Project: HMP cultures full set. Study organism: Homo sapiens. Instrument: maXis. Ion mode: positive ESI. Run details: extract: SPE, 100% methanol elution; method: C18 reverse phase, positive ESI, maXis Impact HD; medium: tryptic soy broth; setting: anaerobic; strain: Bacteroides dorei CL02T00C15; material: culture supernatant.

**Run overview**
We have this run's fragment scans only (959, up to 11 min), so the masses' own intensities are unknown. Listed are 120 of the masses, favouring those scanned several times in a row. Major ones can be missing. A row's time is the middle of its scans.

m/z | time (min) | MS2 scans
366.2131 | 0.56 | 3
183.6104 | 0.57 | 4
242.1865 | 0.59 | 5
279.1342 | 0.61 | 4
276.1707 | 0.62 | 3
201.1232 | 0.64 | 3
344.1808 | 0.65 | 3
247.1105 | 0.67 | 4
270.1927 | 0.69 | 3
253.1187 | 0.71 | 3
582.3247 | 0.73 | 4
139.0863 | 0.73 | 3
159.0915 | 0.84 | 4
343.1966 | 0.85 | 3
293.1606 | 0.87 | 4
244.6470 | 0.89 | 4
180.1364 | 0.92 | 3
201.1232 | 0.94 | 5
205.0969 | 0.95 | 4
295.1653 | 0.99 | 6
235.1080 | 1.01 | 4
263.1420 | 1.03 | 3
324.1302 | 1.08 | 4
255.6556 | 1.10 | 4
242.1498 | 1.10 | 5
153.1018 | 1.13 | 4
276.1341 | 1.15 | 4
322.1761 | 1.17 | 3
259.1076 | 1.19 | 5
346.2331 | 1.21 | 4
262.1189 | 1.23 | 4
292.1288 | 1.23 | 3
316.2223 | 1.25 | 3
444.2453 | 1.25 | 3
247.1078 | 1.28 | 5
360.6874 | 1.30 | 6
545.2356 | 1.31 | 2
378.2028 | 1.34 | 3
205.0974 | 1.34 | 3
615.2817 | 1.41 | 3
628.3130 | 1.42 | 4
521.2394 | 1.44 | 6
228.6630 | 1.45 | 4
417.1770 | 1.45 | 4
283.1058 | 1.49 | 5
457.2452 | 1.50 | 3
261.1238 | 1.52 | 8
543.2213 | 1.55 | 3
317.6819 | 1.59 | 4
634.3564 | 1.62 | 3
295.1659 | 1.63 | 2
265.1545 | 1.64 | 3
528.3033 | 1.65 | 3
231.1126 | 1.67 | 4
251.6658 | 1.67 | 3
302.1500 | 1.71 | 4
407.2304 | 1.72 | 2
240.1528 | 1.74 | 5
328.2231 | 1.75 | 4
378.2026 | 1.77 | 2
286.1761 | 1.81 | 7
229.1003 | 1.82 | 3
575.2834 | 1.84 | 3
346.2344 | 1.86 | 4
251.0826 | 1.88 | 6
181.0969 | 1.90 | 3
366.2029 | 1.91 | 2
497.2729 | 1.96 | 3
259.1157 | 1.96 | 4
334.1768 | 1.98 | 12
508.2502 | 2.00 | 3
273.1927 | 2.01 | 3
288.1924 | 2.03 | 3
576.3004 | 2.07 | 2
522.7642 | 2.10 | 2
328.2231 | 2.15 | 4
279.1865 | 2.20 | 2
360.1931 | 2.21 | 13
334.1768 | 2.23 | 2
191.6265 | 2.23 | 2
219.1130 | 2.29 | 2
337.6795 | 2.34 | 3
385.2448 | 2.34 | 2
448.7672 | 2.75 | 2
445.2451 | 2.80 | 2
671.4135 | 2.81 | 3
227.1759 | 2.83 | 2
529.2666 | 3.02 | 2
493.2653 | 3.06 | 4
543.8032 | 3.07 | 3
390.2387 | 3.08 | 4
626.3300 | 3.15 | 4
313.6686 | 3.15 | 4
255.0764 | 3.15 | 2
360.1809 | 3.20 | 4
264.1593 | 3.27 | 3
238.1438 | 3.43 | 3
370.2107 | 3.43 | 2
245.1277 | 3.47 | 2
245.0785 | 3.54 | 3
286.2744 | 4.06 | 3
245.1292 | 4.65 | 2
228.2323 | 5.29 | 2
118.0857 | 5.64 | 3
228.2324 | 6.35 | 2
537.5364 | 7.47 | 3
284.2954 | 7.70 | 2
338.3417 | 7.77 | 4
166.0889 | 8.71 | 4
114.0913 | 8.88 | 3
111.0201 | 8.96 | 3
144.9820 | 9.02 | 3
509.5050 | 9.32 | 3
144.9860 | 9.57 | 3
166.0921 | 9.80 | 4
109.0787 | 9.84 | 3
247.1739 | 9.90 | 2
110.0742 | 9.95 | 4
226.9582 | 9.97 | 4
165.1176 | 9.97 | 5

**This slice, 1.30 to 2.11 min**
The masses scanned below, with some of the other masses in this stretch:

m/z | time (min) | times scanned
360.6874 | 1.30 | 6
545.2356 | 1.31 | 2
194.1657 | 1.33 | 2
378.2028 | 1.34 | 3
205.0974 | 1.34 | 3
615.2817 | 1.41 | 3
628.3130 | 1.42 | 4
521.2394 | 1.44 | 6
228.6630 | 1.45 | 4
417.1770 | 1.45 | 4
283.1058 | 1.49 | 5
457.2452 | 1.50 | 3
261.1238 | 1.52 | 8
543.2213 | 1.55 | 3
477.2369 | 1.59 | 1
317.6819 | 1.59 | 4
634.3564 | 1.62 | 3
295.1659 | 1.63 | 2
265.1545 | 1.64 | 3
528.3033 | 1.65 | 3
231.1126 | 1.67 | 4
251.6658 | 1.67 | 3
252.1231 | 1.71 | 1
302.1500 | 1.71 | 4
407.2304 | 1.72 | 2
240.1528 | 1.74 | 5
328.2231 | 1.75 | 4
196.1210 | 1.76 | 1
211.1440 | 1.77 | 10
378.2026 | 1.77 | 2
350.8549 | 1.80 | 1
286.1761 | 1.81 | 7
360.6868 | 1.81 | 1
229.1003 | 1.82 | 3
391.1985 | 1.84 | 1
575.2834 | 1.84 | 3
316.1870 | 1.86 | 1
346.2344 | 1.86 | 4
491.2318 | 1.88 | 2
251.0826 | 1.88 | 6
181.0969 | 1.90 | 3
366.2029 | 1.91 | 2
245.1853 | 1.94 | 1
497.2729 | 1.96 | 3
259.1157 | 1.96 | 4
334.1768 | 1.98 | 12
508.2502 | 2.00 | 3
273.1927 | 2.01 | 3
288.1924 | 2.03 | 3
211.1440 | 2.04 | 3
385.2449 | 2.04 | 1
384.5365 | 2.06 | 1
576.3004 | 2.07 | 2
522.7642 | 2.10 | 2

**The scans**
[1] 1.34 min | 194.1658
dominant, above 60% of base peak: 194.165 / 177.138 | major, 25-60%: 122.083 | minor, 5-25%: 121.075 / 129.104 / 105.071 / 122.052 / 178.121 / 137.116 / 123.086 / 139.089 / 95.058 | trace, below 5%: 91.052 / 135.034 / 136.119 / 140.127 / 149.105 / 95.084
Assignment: Likely formula C11H19N3 ([M+H]+, ion C11H20N3+). Likely class: Diazines. This scan alone may not settle the call.
Annotated peaks: 194.165: precursor; 177.138: C11H17N2+ loss of NH3; 122.083: C7H10N2+•; 121.075: C7H9N2+ loss of C4H11N

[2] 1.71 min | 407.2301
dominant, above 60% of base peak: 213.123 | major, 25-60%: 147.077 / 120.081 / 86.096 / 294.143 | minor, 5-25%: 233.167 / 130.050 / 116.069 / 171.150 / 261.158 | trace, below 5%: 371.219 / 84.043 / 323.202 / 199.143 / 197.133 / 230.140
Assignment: By mass alone: 171.150 C9H19N2O+, 130.050 C5H8NO3+, 86.096 C5H12N+. Possible markers: 86.096 (leucine or isoleucine immonium). Formula: undetermined. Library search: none.

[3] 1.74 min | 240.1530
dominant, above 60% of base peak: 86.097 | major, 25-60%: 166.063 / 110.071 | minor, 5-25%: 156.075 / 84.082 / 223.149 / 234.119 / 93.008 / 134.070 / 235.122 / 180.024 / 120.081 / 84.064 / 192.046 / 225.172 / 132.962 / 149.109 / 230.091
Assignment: By mass alone: 86.097 C5H12N+. Formula: undetermined. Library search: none.

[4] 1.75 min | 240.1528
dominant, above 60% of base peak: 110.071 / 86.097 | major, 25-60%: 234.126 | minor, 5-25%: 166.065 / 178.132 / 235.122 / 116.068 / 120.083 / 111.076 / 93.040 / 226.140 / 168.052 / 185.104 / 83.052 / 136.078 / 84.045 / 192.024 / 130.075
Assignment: By mass alone: 86.097 C5H12N+. Possible markers: 86.097 (leucine or isoleucine immonium). Formula: undetermined. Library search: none.

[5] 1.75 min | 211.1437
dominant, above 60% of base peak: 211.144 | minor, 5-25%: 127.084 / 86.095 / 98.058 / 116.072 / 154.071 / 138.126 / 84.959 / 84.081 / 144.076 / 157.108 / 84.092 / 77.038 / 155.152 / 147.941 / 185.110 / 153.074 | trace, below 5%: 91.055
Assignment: Tentative composition C11H19N2O2+.

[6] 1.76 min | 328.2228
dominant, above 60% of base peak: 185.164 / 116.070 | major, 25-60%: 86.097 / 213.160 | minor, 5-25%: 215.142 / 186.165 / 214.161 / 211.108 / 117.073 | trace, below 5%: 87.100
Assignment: Likely formula C16H29N3O4 ([M+H]+, ion C16H30N3O4+). Likely class: Carboxylic acids and derivatives.
Annotated peaks: 215.142: C15H19O+; 213.160: C11H21N2O2+; 211.108: C10H15N2O3+; 185.164: C10H21N2O+; 116.070: C5H10NO2+; 86.097: C5H12N+
Structure candidates for C16H29N3O4 [M+H]+, most likely first: Ile-Val-Pro, CCC(C)C(N)C(=O)NC(C(=O)N1CCCC1C(=O)O)C(C)C, p=10%; Val-Ile-Pro, CCC(C)C(NC(=O)C(N)C(C)C)C(=O)N1CCCC1C(=O)O, p=8%; Leu-Val-Pro, CC(C)CC(N)C(=O)NC(C(=O)N1CCCC1C(=O)O)C(C)C, p=6%; Val-Leu-Pro, CC(C)CC(NC(=O)C(N)C(C)C)C(=O)N1CCCC1C(=O)O, p=4%; not listed, p=72%

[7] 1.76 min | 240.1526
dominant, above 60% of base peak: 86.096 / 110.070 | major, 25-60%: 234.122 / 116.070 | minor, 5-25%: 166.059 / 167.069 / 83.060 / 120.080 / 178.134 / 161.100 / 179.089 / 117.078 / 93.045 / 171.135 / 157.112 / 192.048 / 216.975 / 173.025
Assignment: By mass alone: 86.096 C5H12N+, 83.060 C4H7N2+. Possible markers: 86.096 (leucine or isoleucine immonium). Formula: undetermined. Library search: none.

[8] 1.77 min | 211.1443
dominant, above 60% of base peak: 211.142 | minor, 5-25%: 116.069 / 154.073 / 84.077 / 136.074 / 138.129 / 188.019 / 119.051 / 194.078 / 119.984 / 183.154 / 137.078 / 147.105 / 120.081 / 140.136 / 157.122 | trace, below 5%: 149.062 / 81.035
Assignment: Likely formula C11H18N2O2 ([M+H]+, ion C11H19N2O2+).

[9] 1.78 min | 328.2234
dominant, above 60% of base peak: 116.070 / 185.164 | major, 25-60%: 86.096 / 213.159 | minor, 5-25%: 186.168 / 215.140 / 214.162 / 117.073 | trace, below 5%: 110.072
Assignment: Likely formula C16H29N3O4 ([M+H]+, ion C16H30N3O4+). Likely class: Carboxylic acids and derivatives.
Annotated peaks: 213.159: C11H21N2O2+; 185.164: C10H21N2O+; 116.070: C5H10NO2+; 110.072: C5H8N3+; 86.096: C5H12N+
Structure candidates for C16H29N3O4 [M+H]+, most likely first: Ile-Val-Pro, CCC(C)C(N)C(=O)NC(C(=O)N1CCCC1C(=O)O)C(C)C, p=10%; Val-Ile-Pro, CCC(C)C(NC(=O)C(N)C(C)C)C(=O)N1CCCC1C(=O)O, p=8%; Leu-Val-Pro, CC(C)CC(N)C(=O)NC(C(=O)N1CCCC1C(=O)O)C(C)C, p=6%; Val-Leu-Pro, CC(C)CC(NC(=O)C(N)C(C)C)C(=O)N1CCCC1C(=O)O, p=4%; not listed, p=72%

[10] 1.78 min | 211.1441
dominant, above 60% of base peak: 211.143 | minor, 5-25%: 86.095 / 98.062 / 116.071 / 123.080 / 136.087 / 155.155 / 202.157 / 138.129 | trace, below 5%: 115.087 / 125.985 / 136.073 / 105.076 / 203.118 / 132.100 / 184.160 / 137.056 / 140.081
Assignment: Likely formula C11H18N2O2 ([M+H]+, ion C11H19N2O2+).

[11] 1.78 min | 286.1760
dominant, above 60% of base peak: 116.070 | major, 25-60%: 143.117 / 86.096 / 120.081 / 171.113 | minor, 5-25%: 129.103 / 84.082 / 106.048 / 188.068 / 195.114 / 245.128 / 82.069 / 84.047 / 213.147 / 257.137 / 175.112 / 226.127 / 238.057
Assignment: Likely formula C13H23N3O4 ([M+H]+, ion C13H24N3O4+). This scan alone may not settle the call.
Annotated peaks: 213.147: C12H21O3+ loss of CH3N3O; 195.114: C10H15N2O2+ loss of C3H9NO2; 175.112: C12H15O+; 171.113: C8H15N2O2+; 143.117: C7H15N2O+; 129.103: C6H13N2O+; 116.070: C5H10NO2+; 86.096: C5H12N+
Structure candidates for C13H23N3O4 [M+H]+, most likely first: CC(C)CC(N)C(=O)NCC(=O)N1CCCC1C(=O)O, p=16%; Ile-Gly-Pro, CCC(C)C(N)C(=O)NCC(=O)N1CCCC1C(=O)O, p=9%; Gly-Leu-Pro, CC(C)CC(NC(=O)CN)C(=O)N1CCCC1C(=O)O, p=8%; Gly-Ile-Pro, CCC(C)C(NC(=O)CN)C(=O)N1CCCC1C(=O)O, p=7%; Val-Ala-Pro, CC(NC(=O)C(N)C(C)C)C(=O)N1CCCC1C(=O)O, p=5%; not listed, p=55%

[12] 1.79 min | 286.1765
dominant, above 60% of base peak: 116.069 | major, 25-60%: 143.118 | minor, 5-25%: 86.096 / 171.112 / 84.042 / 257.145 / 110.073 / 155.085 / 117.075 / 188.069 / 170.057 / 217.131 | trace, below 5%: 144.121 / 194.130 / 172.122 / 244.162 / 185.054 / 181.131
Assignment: Likely formula C13H23N3O4 ([M+H]+, ion C13H24N3O4+). Likely class: Carboxylic acids and derivatives.
Annotated peaks: 185.054: C7H9N2O4+; 171.112: C8H15N2O2+; 155.085: C12H11+; 143.118: C7H15N2O+; 116.069: C5H10NO2+; 86.096: C5H12N+
Structure candidates for C13H23N3O4 [M+H]+, most likely first: Gly-Leu-Pro, CC(C)CC(NC(=O)CN)C(=O)N1CCCC1C(=O)O, p=26%; Gly-Ile-Pro, CCC(C)C(NC(=O)CN)C(=O)N1CCCC1C(=O)O, p=11%; CC(C)CC(N)C(=O)NCC(=O)N1CCCC1C(=O)O, p=5%; not listed, p=58%

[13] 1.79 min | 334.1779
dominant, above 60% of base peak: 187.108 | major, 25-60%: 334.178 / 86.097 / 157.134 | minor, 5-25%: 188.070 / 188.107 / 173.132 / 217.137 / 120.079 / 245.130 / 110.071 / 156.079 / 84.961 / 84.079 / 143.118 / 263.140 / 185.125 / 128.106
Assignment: [M+H]+ of C17H23N3O4; a weak lead is Phe-Ala-Pro, CC(NC(=O)C(N)Cc1ccccc1)C(=O)N1CCCC1C(=O)O or something close to it. This scan alone may not settle the call.
Annotated peaks: 334.178: precursor; 188.107: C12H14NO+; 188.070: C11H10NO2+; 187.108: C8H15N2O3+; 173.132: C13H17+; 156.079: C11H10N+; 143.118: C7H15N2O+; 128.106: C7H14NO+; 110.071: C5H8N3+; 86.097: C5H12N+
Structure candidates for C17H23N3O4 [M+H]+, most likely first: Phe-Ala-Pro, CC(NC(=O)C(N)Cc1ccccc1)C(=O)N1CCCC1C(=O)O, p=36%; Phe-Pro-Ala, CC(NC(=O)C1CCCN1C(=O)C(N)Cc1ccccc1)C(=O)O, p=7%; not listed, p=57%

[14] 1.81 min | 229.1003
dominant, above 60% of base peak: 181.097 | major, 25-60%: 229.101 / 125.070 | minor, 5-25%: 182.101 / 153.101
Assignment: [M+H]+ of C10H16N2O2S; a weak lead is cyclo(methionylpropyl), CSCCC1NC(=O)C2CCCN2C1=O or something close to it.
Annotated peaks: 229.101: precursor; 181.097: C9H13N2O2+ loss of CH4S; 153.101: C8H13N2O+ loss of C2H4OS; 125.070: C6H9N2O+

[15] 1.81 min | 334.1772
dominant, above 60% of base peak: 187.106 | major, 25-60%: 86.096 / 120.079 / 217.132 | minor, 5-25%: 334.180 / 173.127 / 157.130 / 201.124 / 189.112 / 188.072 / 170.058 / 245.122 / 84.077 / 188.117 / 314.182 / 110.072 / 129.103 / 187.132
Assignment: Likely formula C17H23N3O4 ([M+H]+, ion C17H24N3O4+). This scan alone may not settle the call.
Annotated peaks: 217.132: C13H17N2O+; 201.124: C9H17N2O3+; 189.112: C9H17O4+; 188.117: C11H14N3+; 187.132: C10H19O3+; 187.106: C8H15N2O3+; 173.127: C8H17N2O2+; 170.058: C11H8NO+; 129.103: C6H13N2O+; 86.096: C5H12N+
Structure candidates for C17H23N3O4 [M+H]+, most likely first: Phe-Pro-Ala, CC(NC(=O)C1CCCN1C(=O)C(N)Cc1ccccc1)C(=O)O, p=27%; COC(=O)CNC(=O)NC(C(=O)N1CCc2ccccc21)C(C)C, p=3%; not listed, p=70%

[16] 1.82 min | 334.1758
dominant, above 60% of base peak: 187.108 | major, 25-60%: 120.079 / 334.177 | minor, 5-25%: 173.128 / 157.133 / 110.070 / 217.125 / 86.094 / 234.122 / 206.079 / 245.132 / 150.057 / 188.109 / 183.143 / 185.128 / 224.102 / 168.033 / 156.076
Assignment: Tentative composition C17H24N3O4+.
Annotated peaks: 334.177: precursor; 234.122: C12H16N3O2+; 224.102: C10H14N3O3+; 206.079: C11H12NO3+; 187.108: C8H15N2O3+; 185.128: C9H17N2O2+; 173.128: C8H17N2O2+; 157.133: C8H17N2O+; 156.076: C6H10N3O2+; 110.070: C5H8N3+
Structure candidates for C17H23N3O4 [M+H]+, most likely first: Phe-Pro-Ala, CC(NC(=O)C1CCCN1C(=O)C(N)Cc1ccccc1)C(=O)O, p=29%; NC(Cc1ccccc1)C(=O)N1CCC(C(=O)NCC(=O)O)CC1, p=15%; not listed, p=56%

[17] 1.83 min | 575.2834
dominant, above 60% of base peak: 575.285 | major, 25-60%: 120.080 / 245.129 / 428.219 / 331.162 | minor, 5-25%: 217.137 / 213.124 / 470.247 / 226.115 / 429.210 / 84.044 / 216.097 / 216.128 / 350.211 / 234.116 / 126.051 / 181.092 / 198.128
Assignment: [M+H]+ of C27H38N6O8; a weak lead is NC(=O)CCC(NC(=O)C1CCCN1C(=O)C1CCCN1C(=O)C(N)Cc1ccccc1)C(=O)NC(CO)C(=O)O or something close to it. Likely class: Polypeptides. This scan alone may not settle the call.
Annotated peaks: 575.285: precursor; 470.247: C22H36N3O8+; 350.211: C23H28NO2+; 245.129: C14H17N2O2+; 234.116: C16H14N2+•; 216.097: C8H14N3O4+; 213.124: C10H17N2O3+; 198.128: C14H16N+; 181.092: C4H13N4O4+; 84.044: C4H6NO+

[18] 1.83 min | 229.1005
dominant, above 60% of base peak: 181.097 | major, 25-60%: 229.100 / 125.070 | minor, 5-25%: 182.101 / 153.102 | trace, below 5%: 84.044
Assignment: [M+H]+ of C10H16N2O2S; a weak lead is cyclo(methionylpropyl), CSCCC1NC(=O)C2CCCN2C1=O or something close to it.
Annotated peaks: 229.100: precursor; 181.097: C9H13N2O2+ loss of CH4S; 153.102: C8H13N2O+ loss of C2H4OS; 125.070: C6H9N2O+

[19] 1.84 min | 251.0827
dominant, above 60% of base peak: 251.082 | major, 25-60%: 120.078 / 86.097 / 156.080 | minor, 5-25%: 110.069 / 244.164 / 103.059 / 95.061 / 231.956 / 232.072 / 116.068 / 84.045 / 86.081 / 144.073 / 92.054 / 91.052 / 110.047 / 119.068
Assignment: Appears at about the same time as scan 14, and together they fit one molecule, C10H16N2O2S, as [M+H]+ there and [M+Na]+ here. That would make the ion C10H16N2NaO2S+.

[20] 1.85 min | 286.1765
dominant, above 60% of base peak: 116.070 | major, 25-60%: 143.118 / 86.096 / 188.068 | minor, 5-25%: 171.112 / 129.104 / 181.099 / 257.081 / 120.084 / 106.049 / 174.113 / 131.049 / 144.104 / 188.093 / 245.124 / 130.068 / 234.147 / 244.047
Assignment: Likely formula C13H23N3O4 ([M+H]+, ion C13H24N3O4+). Likely class: Carboxylic acids and derivatives.
Annotated peaks: 171.112: C8H15N2O2+; 143.118: C7H15N2O+; 131.049: C9H7O+; 116.070: C5H10NO2+; 106.049: C3H8NO3+; 86.096: C5H12N+
Structure candidates for C13H23N3O4 [M+H]+, most likely first: CC(C)CC(N)C(=O)NCC(=O)N1CCCC1C(=O)O, p=14%; Gly-Leu-Pro, CC(C)CC(NC(=O)CN)C(=O)N1CCCC1C(=O)O, p=13%; Gly-Ile-Pro, CCC(C)C(NC(=O)CN)C(=O)N1CCCC1C(=O)O, p=11%; Ala-Val-Pro, CC(N)C(=O)NC(C(=O)N1CCCC1C(=O)O)C(C)C, p=7%; Ile-Gly-Pro, CCC(C)C(N)C(=O)NCC(=O)N1CCCC1C(=O)O, p=6%; not listed, p=49%

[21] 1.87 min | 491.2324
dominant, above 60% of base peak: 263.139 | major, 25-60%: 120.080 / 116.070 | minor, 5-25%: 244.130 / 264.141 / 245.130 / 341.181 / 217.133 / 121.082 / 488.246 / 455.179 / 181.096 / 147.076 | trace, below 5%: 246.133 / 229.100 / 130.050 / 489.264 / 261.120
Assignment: Likely formula C24H34N4O5S ([M+H]+, ion C24H35N4O5S+). Likely class: Polypeptides.
Annotated peaks: 263.139: C14H19N2O3+; 244.130: C10H18N3O4+; 217.133: C13H17N2O+; 181.096: C9H13N2O2+; 147.076: C5H11N2O3+; 130.050: C5H8NO3+; 116.070: C5H10NO2+
Structure candidates for C24H34N4O5S [M+H]+, most likely first: CSCCC(NC(=O)C1CCCN1)C(=O)NC(Cc1ccccc1)C(=O)N1CCCC1C(=O)O (in silico), p=15%; not listed, p=85%

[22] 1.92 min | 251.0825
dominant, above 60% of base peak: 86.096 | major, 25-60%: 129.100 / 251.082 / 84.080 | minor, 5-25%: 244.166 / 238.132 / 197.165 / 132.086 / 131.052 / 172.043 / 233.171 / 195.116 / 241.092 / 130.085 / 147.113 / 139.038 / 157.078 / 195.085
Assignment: Comes out with scan 14, and together they fit one molecule, C10H16N2O2S, as [M+H]+ there and [M+Na]+ here. That would make the ion C10H16N2NaO2S+.
Annotated peaks: 251.082: precursor; 172.043: C7H10NO2S+ loss of C3H6NNa; 157.078: C7H13N2S+ loss of C3H3NaO2; 131.052: C6H11OS+; 130.085: C6H12NO2+; 86.096: C5H12N+; 84.080: C5H10N+

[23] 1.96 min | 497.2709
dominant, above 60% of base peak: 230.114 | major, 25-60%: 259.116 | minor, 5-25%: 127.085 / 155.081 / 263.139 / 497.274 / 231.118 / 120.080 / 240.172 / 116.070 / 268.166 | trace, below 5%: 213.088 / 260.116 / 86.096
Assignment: [M+H]+ of C22H36N6O7; a weak lead is CCC(C)C(NC(=O)C1CCCN1C(=O)CN)C(=O)N1CCCC1C(=O)NC(CC(N)=O)C(=O)O or something close to it. Likely class: Polypeptides.
Annotated peaks: 497.274: precursor; 268.166: C13H22N3O3+; 263.139: C14H19N2O3+; 240.172: C17H22N+; 230.114: C9H16N3O4+; 155.081: C7H11N2O2+; 127.085: C6H11N2O+; 116.070: C5H10NO2+
Structure candidates for C22H36N6O7 [M+H]+, most likely first: CCC(C)C(NC(=O)C1CCCN1C(=O)CN)C(=O)N1CCCC1C(=O)NC(CC(N)=O)C(=O)O, p=23%; CCC(C)C(NC(=O)CNC(=O)C1CCCN1)C(=O)N1CCCC1C(=O)NC(CC(N)=O)C(=O)O (in silico), p=4%; CC(C)CC(NC(=O)C1CCCN1C(=O)CN)C(=O)N1CCCC1C(=O)NC(CC(N)=O)C(=O)O (in silico), p=3%; not listed, p=70%

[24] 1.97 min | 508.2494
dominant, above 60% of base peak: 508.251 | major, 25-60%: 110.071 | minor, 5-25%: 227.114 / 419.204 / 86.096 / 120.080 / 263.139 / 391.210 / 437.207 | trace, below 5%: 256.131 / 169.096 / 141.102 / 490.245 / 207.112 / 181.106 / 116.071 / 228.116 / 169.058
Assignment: Likely formula C22H33N7O7 ([M+H]+, ion C22H34N7O7+).
Annotated peaks: 508.251: precursor; 419.204: C19H27N6O5+ loss of C3H7NO2; 263.139: C14H19N2O3+; 227.114: C9H15N4O3+; 207.112: C11H15N2O2+; 169.096: C8H13N2O2+; 141.102: C7H13N2O+; 116.071: C5H10NO2+; 110.071: C5H8N3+; 86.096: C5H12N+
Structure candidates for C22H33N7O7 [M+H]+, most likely first: CCC(C)C(NC(=O)CNC(=O)C1CCC(=O)N1)C(=O)NC(Cc1cnc[nH]1)C(=O)NC(C)C(=O)O (in silico), p=21%; not listed, p=79%

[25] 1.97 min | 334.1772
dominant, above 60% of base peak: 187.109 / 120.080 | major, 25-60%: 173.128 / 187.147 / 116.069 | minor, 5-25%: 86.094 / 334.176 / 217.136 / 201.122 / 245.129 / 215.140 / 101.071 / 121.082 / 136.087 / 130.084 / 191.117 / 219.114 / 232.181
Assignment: Likely formula C17H23N3O4 ([M+H]+, ion C17H24N3O4+).
Annotated peaks: 334.176: precursor; 245.129: C14H17N2O2+ loss of C3H7NO2; 232.181: C14H22N3+; 215.140: C10H19N2O3+; 201.122: C9H17N2O3+; 191.117: C11H15N2O+; 187.147: C14H19+; 187.109: C11H13N3+•; 173.128: C8H17N2O2+; 136.087: C7H10N3+; 101.071: C4H9N2O+
Structure candidates for C17H23N3O4 [M+H]+, most likely first: Phe-Ala-Pro, CC(NC(=O)C(N)Cc1ccccc1)C(=O)N1CCCC1C(=O)O, p=45%; Phe-Pro-Ala, CC(NC(=O)C1CCCN1C(=O)C(N)Cc1ccccc1)C(=O)O, p=9%; not listed, p=46%

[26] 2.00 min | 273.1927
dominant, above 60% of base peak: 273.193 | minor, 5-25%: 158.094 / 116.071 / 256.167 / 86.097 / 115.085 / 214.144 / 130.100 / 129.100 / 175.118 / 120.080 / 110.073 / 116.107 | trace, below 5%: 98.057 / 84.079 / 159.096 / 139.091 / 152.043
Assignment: Likely formula C12H24N4O3 ([M+H]+, ion C12H25N4O3+). Likely class: Carboxylic acids and derivatives.
Annotated peaks: 273.193: precursor; 214.144: C11H20NO3+ loss of CH5N3; 175.118: C6H15N4O2+ loss of C6H10O; 116.107: C6H14NO+; 116.071: C5H10NO2+; 86.097: C5H12N+
Structure candidates for C12H24N4O3 [M+H]+, most likely first: Arg-C6:0, CCCCCC(=O)NC(CCCNC(=N)N)C(=O)O (in silico), p=11%; not listed, p=89%

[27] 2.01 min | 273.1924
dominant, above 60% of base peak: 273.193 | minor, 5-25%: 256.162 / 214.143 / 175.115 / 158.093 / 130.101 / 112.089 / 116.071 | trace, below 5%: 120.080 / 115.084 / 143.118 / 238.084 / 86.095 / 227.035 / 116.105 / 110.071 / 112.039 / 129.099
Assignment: Likely formula C12H24N4O3 ([M+H]+, ion C12H25N4O3+).

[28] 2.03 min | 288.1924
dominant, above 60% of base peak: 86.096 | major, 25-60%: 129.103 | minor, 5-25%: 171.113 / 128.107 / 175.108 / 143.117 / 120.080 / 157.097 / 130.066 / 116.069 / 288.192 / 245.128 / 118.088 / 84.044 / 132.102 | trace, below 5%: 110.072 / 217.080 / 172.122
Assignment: Likely formula C13H25N3O4 ([M+H]+, ion C13H26N3O4+).
Annotated peaks: 288.192: precursor; 175.108: C7H15N2O3+; 171.113: C8H15N2O2+; 157.097: C7H13N2O2+; 143.117: C7H15N2O+; 132.102: C6H14NO2+; 130.066: C9H8N+; 129.103: C6H13N2O+; 128.107: C7H14NO+; 110.072: C5H8N3+; 86.096: C5H12N+; 84.044: C4H6NO+
Structure candidates for C13H25N3O4 [M+H]+, most likely first: Gly-Val-Leu, CC(C)CC(NC(=O)C(NC(=O)CN)C(C)C)C(=O)O, p=10%; Gly-Leu-Val, CC(C)CC(NC(=O)CN)C(=O)NC(C(=O)O)C(C)C, p=8%; Leu-Gly-Val, CC(C)CC(N)C(=O)NCC(=O)NC(C(=O)O)C(C)C, p=7%; Gly-Ile-Val, CCC(C)C(NC(=O)CN)C(=O)NC(C(=O)O)C(C)C, p=6%; Gly-Val-Ile, CCC(C)C(NC(=O)C(NC(=O)CN)C(C)C)C(=O)O, p=5%; not listed, p=64%

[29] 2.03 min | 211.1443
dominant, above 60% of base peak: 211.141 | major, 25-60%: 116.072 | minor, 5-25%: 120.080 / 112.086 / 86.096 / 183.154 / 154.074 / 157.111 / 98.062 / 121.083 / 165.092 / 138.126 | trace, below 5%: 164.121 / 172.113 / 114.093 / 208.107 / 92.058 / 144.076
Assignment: Mass differences fit 3 H2O to 157.111. By mass alone: 86.096 C5H12N+. Possible markers: 86.096 (leucine or isoleucine immonium). Formula: undetermined. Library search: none.

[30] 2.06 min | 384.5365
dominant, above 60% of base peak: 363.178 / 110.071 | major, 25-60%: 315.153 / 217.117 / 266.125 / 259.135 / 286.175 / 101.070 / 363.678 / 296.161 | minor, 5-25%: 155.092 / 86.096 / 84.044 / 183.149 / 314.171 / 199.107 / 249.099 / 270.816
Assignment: By mass alone: 101.070 C4H9N2O+, 86.096 C5H12N+, 84.044 C4H6NO+. Possible markers: 86.096 (leucine or isoleucine immonium), 84.044 (glutamate or glutamine fragment). Formula: undetermined. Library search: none.

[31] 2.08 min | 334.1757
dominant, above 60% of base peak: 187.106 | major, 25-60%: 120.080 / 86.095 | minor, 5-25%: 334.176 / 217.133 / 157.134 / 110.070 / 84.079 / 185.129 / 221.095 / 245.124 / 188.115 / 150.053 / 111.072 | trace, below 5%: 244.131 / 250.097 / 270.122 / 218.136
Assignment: Likely formula C17H23N3O4 ([M+H]+, ion C17H24N3O4+).
Annotated peaks: 334.176: precursor; 270.122: C15H16N3O2+; 250.097: C15H12N3O+; 244.131: C15H18NO2+ loss of C2H6N2O2; 221.095: C16H13O+; 217.133: C13H17N2O+; 187.106: C8H15N2O3+; 185.129: C9H17N2O2+; 110.070: C5H8N3+; 86.095: C5H12N+
Structure candidates for C17H23N3O4 [M+H]+, most likely first: Phe-Pro-Ala, CC(NC(=O)C1CCCN1C(=O)C(N)Cc1ccccc1)C(=O)O, p=36%; Phe-Ala-Pro, CC(NC(=O)C(N)Cc1ccccc1)C(=O)N1CCCC1C(=O)O, p=4%; not listed, p=60%

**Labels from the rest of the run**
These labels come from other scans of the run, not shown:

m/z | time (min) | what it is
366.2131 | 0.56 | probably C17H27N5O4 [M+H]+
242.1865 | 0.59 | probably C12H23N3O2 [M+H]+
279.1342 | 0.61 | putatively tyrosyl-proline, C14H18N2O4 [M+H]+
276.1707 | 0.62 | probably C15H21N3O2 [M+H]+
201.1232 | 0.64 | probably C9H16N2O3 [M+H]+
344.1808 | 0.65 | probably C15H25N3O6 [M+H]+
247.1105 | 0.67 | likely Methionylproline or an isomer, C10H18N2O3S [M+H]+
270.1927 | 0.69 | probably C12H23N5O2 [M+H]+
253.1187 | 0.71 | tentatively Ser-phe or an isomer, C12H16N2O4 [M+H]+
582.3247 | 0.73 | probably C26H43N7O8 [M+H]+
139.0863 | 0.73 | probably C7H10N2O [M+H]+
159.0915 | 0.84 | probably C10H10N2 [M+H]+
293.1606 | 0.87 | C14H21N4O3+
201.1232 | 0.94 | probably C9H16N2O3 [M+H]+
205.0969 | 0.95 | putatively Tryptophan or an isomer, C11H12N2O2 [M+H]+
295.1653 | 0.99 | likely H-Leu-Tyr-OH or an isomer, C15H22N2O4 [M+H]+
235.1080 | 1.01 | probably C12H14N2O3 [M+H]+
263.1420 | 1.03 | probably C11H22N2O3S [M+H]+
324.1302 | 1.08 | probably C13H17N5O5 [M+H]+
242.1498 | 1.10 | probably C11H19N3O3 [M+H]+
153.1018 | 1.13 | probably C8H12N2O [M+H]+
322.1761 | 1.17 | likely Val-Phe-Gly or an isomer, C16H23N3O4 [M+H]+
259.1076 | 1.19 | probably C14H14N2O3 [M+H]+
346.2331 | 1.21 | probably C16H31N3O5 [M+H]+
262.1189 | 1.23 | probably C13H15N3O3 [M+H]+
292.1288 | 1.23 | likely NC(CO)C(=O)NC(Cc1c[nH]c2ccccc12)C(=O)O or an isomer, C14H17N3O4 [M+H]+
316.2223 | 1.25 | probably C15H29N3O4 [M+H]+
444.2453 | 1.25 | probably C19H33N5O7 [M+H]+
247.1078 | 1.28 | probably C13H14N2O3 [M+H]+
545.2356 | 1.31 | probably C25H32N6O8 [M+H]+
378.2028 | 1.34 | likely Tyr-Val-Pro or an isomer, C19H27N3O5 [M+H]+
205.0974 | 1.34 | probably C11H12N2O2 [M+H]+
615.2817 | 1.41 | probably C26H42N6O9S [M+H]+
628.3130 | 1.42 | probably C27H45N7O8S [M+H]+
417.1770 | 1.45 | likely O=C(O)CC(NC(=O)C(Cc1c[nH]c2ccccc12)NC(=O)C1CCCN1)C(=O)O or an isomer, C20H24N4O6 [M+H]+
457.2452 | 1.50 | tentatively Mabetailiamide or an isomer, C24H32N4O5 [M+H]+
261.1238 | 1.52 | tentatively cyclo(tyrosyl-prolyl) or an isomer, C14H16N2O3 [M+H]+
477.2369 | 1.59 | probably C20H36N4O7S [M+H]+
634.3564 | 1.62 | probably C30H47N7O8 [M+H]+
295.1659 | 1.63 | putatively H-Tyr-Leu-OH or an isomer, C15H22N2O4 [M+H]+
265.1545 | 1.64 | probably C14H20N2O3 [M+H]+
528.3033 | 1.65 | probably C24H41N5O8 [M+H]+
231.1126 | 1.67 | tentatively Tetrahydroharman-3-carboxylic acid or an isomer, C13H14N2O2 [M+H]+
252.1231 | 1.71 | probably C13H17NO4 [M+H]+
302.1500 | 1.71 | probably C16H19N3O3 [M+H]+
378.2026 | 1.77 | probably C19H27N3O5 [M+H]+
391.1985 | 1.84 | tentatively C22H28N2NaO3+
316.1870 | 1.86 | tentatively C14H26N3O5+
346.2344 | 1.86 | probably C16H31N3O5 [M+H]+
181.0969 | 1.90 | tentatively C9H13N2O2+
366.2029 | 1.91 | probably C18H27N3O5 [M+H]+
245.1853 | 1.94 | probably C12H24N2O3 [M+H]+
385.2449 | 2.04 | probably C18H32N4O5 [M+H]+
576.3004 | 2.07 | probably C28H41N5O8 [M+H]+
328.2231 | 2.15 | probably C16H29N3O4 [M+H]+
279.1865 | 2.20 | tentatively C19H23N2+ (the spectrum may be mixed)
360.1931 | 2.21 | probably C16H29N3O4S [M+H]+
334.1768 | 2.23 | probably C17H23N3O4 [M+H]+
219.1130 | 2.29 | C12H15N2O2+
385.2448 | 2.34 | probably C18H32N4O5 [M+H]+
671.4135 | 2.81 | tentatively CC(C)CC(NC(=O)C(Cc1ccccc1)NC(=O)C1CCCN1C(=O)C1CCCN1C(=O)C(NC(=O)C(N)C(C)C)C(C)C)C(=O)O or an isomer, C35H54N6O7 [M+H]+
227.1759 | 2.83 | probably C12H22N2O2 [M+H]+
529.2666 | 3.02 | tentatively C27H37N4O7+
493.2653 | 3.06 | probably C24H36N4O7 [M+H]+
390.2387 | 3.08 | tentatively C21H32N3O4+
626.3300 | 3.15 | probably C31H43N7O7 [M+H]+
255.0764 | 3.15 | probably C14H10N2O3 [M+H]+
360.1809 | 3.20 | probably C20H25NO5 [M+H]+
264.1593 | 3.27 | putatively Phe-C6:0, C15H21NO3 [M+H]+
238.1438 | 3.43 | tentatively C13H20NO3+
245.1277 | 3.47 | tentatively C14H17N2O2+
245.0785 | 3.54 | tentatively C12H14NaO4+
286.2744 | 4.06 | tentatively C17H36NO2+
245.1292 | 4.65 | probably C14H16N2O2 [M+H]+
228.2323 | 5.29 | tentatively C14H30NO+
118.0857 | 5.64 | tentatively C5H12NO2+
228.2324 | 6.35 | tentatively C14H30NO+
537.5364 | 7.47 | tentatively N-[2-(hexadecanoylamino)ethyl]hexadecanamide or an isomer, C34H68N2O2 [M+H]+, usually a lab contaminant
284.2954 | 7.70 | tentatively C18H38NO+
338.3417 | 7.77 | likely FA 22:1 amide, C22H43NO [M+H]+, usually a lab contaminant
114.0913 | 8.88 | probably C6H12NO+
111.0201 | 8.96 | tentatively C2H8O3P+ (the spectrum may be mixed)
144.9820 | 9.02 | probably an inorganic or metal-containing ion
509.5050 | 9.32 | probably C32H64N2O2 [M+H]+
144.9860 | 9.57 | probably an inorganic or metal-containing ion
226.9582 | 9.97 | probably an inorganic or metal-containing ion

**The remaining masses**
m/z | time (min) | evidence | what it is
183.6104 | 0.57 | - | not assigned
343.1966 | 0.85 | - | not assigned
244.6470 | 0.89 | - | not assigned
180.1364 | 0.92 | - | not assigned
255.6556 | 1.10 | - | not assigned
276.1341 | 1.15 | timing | probably [M+NH4]+ of the molecule that gives 259.1076 (C14H14N2O3)
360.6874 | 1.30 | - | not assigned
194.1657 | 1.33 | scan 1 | probably C11H19N3 [M+H]+
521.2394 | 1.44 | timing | probably [2M+H]+ of the molecule that gives 261.1238 (tentatively cyclo(tyrosyl-prolyl) or an isomer)
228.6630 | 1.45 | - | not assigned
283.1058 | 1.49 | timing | probably [M+Na]+ of the molecule that gives 261.1238 (tentatively cyclo(tyrosyl-prolyl) or an isomer)
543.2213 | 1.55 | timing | probably [2M+Na]+ of the molecule that gives 261.1238 (tentatively cyclo(tyrosyl-prolyl) or an isomer)
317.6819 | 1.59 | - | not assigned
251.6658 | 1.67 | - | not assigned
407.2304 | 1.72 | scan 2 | not assigned
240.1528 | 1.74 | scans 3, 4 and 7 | not assigned
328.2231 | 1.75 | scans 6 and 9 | probably C16H29N3O4 [M+H]+
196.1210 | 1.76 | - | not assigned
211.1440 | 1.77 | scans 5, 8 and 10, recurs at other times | probably C11H18N2O2 [M+H]+ (perhaps background, or a peak's tail)
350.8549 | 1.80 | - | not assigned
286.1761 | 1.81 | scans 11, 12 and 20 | probably C13H23N3O4 [M+H]+
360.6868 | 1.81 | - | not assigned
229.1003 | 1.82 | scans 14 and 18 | tentatively cyclo(methionylpropyl) or an isomer, C10H16N2O2S [M+H]+
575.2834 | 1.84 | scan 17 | tentatively NC(=O)CCC(NC(=O)C1CCCN1C(=O)C1CCCN1C(=O)C(N)Cc1ccccc1)C(=O)NC(CO)C(=O)O or an isomer, C27H38N6O8 [M+H]+
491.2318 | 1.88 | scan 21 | probably C24H34N4O5S [M+H]+
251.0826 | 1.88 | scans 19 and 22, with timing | probably [M+Na]+ of the molecule that gives 229.1003 (tentatively cyclo(methionylpropyl) or an isomer)
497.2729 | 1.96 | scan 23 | tentatively CCC(C)C(NC(=O)C1CCCN1C(=O)CN)C(=O)N1CCCC1C(=O)NC(CC(N)=O)C(=O)O or an isomer, C22H36N6O7 [M+H]+
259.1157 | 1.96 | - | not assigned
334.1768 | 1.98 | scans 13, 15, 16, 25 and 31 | tentatively Phe-Ala-Pro or an isomer, C17H23N3O4 [M+H]+
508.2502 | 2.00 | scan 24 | probably C22H33N7O7 [M+H]+
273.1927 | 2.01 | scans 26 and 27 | probably C12H24N4O3 [M+H]+
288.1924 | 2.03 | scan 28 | probably C13H25N3O4 [M+H]+
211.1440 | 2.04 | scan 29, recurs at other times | not assigned (perhaps background, or a peak's tail)
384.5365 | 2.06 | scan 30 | not assigned
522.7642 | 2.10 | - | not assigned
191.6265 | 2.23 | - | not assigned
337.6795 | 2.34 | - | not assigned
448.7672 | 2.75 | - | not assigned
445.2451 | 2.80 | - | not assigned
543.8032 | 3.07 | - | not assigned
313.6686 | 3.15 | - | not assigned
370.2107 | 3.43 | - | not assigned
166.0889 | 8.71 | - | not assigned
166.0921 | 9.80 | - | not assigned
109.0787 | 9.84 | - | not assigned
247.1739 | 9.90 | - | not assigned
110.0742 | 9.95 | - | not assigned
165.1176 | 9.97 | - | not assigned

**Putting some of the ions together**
- At 1.19 min, 2 masses probably come from one molecule, C14H14N2O3: 259.1076 [M+H]+ and 276.1341 [M+NH4]+.
- At 1.52 min, 4 masses probably come from one molecule, tentatively cyclo(tyrosyl-prolyl) or an isomer (C14H16N2O3): 261.1238 [M+H]+, 283.1058 [M+Na]+, 521.2394 [2M+H]+ and 543.2213 [2M+Na]+.
- At 1.82 min, 2 masses probably come from one molecule, tentatively cyclo(methionylpropyl) or an isomer (C10H16N2O2S): 229.1003 [M+H]+ and 251.0826 [M+Na]+.